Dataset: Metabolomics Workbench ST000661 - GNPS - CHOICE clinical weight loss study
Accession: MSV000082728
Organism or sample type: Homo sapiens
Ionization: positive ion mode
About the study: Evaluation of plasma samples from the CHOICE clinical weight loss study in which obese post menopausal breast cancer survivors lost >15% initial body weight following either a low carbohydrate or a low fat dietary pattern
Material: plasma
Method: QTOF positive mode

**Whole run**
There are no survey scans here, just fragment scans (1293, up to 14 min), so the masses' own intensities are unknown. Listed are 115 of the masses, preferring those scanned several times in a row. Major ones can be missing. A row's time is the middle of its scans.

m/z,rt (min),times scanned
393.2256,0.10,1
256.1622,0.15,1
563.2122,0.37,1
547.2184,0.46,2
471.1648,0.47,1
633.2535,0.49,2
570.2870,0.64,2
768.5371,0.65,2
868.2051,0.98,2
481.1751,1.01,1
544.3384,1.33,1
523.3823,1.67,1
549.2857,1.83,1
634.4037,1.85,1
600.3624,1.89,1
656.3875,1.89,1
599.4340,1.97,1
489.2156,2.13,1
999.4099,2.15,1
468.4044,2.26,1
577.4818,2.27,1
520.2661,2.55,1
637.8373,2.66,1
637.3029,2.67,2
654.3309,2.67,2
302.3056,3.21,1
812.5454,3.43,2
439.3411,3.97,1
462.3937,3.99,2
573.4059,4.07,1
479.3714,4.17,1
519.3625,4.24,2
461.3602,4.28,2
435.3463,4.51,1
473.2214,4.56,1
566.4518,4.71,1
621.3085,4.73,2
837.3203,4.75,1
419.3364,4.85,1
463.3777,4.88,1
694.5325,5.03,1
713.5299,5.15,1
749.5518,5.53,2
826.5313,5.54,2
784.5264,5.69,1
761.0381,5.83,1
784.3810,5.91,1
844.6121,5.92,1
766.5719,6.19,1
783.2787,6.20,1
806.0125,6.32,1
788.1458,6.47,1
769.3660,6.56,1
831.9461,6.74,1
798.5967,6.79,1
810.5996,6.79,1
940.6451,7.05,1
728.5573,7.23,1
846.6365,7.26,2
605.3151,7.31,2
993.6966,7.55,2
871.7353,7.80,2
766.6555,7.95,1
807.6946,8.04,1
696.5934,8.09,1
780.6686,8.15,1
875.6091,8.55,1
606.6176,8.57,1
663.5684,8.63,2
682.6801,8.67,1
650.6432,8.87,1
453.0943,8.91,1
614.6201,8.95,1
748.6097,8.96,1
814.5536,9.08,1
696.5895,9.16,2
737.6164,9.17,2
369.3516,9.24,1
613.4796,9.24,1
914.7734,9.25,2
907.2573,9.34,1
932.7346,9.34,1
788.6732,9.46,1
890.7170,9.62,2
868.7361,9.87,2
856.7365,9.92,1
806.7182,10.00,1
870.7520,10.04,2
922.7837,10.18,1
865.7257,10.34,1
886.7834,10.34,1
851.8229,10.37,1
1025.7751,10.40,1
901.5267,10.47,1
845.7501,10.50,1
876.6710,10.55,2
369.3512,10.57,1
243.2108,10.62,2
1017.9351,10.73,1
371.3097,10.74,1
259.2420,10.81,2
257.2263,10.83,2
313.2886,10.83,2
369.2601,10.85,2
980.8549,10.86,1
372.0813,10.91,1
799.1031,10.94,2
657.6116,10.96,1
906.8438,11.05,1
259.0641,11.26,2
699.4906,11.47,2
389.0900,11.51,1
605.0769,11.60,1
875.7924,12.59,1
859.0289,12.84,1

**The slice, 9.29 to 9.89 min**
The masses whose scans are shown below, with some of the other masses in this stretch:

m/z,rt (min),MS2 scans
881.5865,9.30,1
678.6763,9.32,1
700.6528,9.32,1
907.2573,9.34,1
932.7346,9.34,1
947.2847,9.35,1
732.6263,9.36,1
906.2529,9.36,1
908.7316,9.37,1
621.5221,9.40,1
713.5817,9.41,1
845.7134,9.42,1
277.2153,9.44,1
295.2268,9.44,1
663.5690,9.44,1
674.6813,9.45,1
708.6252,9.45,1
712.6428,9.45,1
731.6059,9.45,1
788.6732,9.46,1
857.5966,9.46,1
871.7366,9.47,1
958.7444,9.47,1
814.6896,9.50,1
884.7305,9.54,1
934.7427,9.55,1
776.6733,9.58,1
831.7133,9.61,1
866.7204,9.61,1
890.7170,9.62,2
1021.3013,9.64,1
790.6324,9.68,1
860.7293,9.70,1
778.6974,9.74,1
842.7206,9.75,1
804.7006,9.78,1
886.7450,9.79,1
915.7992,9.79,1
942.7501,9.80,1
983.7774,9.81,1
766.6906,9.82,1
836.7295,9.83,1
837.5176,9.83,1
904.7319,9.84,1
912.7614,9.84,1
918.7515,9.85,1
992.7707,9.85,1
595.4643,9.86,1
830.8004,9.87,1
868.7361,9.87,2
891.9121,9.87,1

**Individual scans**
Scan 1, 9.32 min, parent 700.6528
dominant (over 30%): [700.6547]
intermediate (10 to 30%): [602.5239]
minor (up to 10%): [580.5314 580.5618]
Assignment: Ion formula C44H87NNaO3+; adduct and structure open. Another ion of the same compound would help confirm this.

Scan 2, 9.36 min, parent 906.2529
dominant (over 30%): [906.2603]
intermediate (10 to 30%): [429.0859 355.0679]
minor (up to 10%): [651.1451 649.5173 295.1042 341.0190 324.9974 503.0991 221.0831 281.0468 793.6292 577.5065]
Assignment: Likely siloxane background ion.

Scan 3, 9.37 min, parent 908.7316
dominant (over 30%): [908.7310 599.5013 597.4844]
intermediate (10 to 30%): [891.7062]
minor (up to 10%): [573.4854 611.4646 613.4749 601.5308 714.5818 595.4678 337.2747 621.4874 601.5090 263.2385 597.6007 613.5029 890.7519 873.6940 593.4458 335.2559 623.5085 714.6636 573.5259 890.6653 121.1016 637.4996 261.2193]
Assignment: Likely formula C57H94O7 ([M+NH4]+, ion C57H98NO7+). Class: Glycerolipids.
Annotated peaks:
573.4854 C37H65O4+
597.4844 C39H65O4+
599.5013 C39H67O4+
601.5308 C43H69O+
611.4646 C39H63O5+
891.7062 C57H95O7+ (loss of NH3)
908.7310 C57H98NO7+ (precursor)

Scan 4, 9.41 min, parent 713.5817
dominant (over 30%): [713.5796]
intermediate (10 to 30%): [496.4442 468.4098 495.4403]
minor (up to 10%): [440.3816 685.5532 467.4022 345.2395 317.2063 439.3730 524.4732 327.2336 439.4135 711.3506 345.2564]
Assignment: Ion formula probably C47H78NaO3+. Another ion of the same compound would help confirm this.

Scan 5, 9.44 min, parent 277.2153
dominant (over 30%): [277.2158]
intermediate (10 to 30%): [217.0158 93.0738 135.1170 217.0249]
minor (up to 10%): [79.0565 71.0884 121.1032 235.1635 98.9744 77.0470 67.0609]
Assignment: Ion formula probably C18H29O2+. A better scan would help confirm this.

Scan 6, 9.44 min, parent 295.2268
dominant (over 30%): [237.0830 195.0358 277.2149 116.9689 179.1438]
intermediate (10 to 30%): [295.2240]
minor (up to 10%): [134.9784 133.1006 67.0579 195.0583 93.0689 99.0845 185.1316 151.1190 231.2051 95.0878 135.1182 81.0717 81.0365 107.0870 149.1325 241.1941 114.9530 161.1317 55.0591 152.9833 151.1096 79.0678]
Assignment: Ion formula probably C18H31O3+. Another ion of the same compound would help confirm this. Some main peaks are unassigned, so the spectrum may be mixed.

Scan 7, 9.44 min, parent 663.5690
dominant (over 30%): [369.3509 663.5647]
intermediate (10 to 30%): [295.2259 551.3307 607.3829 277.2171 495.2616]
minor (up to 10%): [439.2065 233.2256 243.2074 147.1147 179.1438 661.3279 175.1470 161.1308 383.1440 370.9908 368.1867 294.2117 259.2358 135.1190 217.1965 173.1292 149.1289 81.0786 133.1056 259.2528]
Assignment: Ion formula probably C45H75O3+. Another ion of the same compound would help confirm this.
Annotated peaks:
179.1438 C12H19O+
233.2256 C17H29+
277.2171 C18H29O2+
295.2259 C18H31O3+
369.3509 C27H45+
663.5647 C45H75O3+ (precursor)

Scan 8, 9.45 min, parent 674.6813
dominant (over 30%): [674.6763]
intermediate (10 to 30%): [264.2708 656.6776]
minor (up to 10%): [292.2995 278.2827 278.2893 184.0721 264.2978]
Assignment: Fragments are those of a ceramide. Mass fits Cer 45:1;O2, C45H89NO3, as [M+H-H2O]+.
Annotated peaks:
278.2827 C19H36N+
292.2995 C20H38N+
674.6763 C45H88NO2+ (precursor)

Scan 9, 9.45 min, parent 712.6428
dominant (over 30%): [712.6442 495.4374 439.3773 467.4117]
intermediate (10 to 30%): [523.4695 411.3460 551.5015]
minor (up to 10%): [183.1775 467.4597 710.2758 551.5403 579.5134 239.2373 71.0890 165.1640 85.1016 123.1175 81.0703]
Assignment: [M+NH4]+ of TG 40:0, C43H82O6 (rule-based lipid annotation).
Annotated peaks:
411.3460 C25H47O4+
439.3773 C27H51O4+
467.4117 C29H55O4+
523.4695 C33H63O4+ (loss of C10H23NO2)
551.5015 C35H67O4+ (loss of C8H19NO2)
712.6442 C43H86NO6+ (precursor)

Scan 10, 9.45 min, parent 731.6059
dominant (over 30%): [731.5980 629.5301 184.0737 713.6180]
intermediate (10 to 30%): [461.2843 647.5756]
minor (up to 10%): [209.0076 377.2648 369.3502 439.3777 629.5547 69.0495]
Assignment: sphingomyelin; SM 36:1;O2; C41H83N2O6P; [M+H]+.
Annotated peaks:
184.0737 C5H15NO4P+
369.3502 C27H45+
731.5980 C41H84N2O6P+ (precursor)

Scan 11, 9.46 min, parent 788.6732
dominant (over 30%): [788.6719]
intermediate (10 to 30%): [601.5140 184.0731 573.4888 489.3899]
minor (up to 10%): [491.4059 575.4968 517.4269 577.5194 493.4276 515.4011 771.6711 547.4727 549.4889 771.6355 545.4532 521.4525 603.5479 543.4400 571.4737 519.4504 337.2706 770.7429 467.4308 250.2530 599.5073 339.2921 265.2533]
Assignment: [M+NH4]+ of TG 46:4, C49H86O6 (rule-based lipid annotation).
Annotated peaks:
250.2530 C17H32N+
265.2533 C18H33O+
493.4276 C31H57O4+
517.4269 C33H57O4+
543.4400 C35H59O4+
547.4727 C35H63O4+
549.4889 C35H65O4+
571.4737 C37H63O4+
573.4888 C37H65O4+
577.5194 C37H69O4+
771.6711 C49H89NO5+•
788.6719 C49H90NO6+ (precursor)

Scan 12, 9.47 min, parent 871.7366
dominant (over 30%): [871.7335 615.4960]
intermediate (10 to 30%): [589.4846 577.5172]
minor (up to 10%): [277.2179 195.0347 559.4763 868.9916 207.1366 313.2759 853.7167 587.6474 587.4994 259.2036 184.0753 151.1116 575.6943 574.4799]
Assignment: Ion formula probably C55H99O7+.
Annotated peaks:
577.5172 C37H69O4+
589.4846 C37H65O5+
615.4960 C39H67O5+
871.7335 C55H99O7+ (precursor)

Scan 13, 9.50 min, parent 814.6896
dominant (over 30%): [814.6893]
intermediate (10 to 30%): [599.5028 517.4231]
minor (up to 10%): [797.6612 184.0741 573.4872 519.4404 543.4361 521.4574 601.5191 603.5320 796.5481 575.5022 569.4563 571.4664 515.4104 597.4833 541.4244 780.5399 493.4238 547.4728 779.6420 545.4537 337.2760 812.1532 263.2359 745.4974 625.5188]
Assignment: triacylglycerol; TG 48:5; C51H88O6; [M+NH4]+.
Annotated peaks:
493.4238 C31H57O4+
515.4104 C33H55O4+
517.4231 C33H57O4+
519.4404 C33H59O4+
521.4574 C33H61O4+
541.4244 C35H57O4+
545.4537 C35H61O4+
547.4728 C35H63O4+
569.4563 C37H61O4+
573.4872 C37H65O4+
575.5022 C37H67O4+
599.5028 C39H67O4+
601.5191 C39H69O4+
603.5320 C39H71O4+
797.6612 C51H89O6+ (loss of NH3)
814.6893 C51H92NO6+ (precursor)

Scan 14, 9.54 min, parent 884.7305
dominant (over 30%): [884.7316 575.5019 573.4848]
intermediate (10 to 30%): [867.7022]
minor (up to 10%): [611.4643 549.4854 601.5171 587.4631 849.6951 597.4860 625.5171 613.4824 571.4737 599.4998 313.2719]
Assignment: Ion formula probably C55H98NO7+.
Annotated peaks:
573.4848 C37H65O4+
575.5019 C37H67O4+
884.7316 C55H98NO7+ (precursor)

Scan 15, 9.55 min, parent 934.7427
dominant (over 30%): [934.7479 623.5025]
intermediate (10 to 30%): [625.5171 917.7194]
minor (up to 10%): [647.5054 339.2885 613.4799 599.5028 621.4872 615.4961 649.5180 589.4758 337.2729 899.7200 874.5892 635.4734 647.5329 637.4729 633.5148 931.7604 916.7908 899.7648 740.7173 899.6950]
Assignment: Likely formula C59H96O7 ([M+NH4]+, ion C59H100NO7+). Class: Glycerolipids.
Annotated peaks:
337.2729 C21H37O3+
339.2885 C21H39O3+
599.5028 C39H67O4+
613.4799 C39H65O5+
615.4961 C39H67O5+
621.4872 C41H65O4+
623.5025 C41H67O4+
625.5171 C41H69O4+
647.5054 C43H67O4+
649.5180 C43H69O4+
917.7194 C59H97O7+ (loss of NH3)
934.7479 C59H100NO7+ (precursor)

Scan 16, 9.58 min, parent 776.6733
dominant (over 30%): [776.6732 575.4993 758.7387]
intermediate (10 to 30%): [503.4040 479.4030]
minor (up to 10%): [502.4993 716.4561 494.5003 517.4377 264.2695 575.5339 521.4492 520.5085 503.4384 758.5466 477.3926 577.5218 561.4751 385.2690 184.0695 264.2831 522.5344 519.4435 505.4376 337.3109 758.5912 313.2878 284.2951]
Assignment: Ion formula C48H90NO6+; adduct and structure open. A better scan would help confirm this.

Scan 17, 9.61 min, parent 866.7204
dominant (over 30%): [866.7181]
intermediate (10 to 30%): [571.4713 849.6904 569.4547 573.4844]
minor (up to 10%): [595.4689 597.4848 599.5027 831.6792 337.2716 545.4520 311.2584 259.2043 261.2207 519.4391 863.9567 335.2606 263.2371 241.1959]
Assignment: [M+NH4]+ of TG 52:7, C55H92O6 (rule-based lipid annotation).
Annotated peaks:
259.2043 C18H27O+
261.2207 C18H29O+
311.2584 C19H35O3+
519.4391 C33H59O4+
569.4547 C37H61O4+
571.4713 C37H63O4+
573.4844 C37H65O4+
595.4689 C39H63O4+
597.4848 C39H65O4+
599.5027 C39H67O4+
866.7181 C55H96NO6+ (precursor)

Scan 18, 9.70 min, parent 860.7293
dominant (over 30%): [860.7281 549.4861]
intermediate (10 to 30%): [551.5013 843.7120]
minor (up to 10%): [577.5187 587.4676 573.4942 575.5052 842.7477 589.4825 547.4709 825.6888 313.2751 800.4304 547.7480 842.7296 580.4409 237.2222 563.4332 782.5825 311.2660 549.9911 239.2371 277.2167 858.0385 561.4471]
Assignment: Likely formula C53H94O7 ([M+NH4]+, ion C53H98NO7+).
Annotated peaks:
549.4861 C35H65O4+
551.5013 C35H67O4+
575.5052 C37H67O4+
577.5187 C37H69O4+
587.4676 C37H63O5+
843.7120 C53H95O7+ (loss of NH3)
860.7281 C53H98NO7+ (precursor)

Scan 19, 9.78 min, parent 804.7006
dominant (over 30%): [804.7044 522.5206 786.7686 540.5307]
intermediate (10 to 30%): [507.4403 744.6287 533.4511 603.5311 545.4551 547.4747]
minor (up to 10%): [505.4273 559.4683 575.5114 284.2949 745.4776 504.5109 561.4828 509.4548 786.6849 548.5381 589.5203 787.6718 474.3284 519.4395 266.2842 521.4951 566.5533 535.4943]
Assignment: Ion formula C50H94NO6+; adduct and structure open. A better scan would help confirm this.

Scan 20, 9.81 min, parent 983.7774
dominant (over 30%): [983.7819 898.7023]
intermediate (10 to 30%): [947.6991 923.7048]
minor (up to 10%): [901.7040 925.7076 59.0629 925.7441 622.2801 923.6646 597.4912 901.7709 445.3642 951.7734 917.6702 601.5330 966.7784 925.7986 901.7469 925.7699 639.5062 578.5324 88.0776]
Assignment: Ion formula C63H103N2O6+; adduct and structure open. Another ion of the same compound would help confirm this.
Annotated peaks:
445.3642 C24H49N2O5+
901.7709 C59H101N2O4+ (loss of C4H2O2)
923.7048 C60H93NO6+•
925.7076 C59H93N2O6+ (loss of C4H10)
925.7441 C60H97N2O5+ (loss of C3H6O)
983.7819 C63H103N2O6+ (precursor)

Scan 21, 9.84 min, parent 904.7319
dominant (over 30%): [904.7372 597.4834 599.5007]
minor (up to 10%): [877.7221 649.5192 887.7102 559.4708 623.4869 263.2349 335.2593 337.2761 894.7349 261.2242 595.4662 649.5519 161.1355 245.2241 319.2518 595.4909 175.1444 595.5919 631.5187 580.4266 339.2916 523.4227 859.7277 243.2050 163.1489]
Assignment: Ion formula probably C58H98NO6+. A better scan would help confirm this.

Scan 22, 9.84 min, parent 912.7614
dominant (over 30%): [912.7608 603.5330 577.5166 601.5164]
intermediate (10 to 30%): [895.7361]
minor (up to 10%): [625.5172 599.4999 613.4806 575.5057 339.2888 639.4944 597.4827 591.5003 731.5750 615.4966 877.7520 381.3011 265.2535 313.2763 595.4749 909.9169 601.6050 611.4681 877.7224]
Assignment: Ion formula probably C57H102NO7+.
Annotated peaks:
339.2888 C21H39O3+
577.5166 C37H69O4+
601.5164 C39H69O4+
603.5330 C39H71O4+
613.4806 C39H65O5+
625.5172 C41H69O4+
895.7361 C57H99O7+ (loss of NH3)
912.7608 C57H102NO7+ (precursor)

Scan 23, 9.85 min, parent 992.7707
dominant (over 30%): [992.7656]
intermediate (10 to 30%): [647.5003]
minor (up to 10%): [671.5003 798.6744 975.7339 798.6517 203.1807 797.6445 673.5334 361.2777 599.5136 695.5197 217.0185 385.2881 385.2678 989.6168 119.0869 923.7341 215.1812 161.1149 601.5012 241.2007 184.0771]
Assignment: Ion formula C65H102NO6+; adduct and structure open.
Annotated peaks:
361.2777 C26H35N+•
385.2881 C29H37+
601.5012 C42H65O2+
647.5003 C43H67O4+
671.5003 C45H67O4+
673.5334 C49H69O+
797.6445 C54H85O4+ (loss of C11H17NO2)
798.6744 C54H88NO3+ (loss of C11H14O3)
992.7656 C65H102NO6+ (precursor)

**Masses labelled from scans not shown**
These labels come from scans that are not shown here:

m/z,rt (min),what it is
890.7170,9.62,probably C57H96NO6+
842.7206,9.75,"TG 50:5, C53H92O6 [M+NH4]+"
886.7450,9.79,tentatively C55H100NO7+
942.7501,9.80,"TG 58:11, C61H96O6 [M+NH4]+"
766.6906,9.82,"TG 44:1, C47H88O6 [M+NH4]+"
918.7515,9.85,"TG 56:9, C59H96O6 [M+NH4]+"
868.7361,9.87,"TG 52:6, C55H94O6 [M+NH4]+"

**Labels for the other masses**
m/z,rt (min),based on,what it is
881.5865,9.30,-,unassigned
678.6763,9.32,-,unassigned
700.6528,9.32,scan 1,probably C44H87NNaO3+
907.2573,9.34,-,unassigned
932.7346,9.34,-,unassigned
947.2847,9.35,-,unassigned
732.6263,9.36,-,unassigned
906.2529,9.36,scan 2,probably a siloxane background ion
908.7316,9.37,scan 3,probably C57H94O7 [M+NH4]+
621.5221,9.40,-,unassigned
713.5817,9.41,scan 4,tentatively C47H78NaO3+
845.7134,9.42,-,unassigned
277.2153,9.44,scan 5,tentatively C18H29O2+
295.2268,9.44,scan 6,tentatively C18H31O3+ (the spectrum may be mixed)
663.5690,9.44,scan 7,tentatively C45H75O3+
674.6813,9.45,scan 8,"Cer 45:1;O2, C45H89NO3 [M+H-H2O]+"
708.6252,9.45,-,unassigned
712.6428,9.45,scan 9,"TG 40:0, C43H82O6 [M+NH4]+"
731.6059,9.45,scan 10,"SM 36:1;O2, C41H83N2O6P [M+H]+"
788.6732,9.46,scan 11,"TG 46:4, C49H86O6 [M+NH4]+"
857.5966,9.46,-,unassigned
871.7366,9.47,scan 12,tentatively C55H99O7+
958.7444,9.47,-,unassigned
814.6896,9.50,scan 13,"TG 48:5, C51H88O6 [M+NH4]+"
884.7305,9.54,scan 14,tentatively C55H98NO7+
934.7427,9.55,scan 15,probably C59H96O7 [M+NH4]+
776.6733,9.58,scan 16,probably C48H90NO6+
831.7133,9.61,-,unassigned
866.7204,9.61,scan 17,"TG 52:7, C55H92O6 [M+NH4]+"
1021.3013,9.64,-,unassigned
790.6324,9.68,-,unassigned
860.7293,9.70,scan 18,probably C53H94O7 [M+NH4]+
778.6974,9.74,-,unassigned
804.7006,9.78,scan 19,probably C50H94NO6+
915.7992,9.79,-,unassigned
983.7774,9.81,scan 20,probably C63H103N2O6+
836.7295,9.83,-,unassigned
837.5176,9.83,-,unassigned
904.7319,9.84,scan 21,tentatively C58H98NO6+
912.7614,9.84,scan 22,tentatively C57H102NO7+
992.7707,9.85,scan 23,C65H102NO6+
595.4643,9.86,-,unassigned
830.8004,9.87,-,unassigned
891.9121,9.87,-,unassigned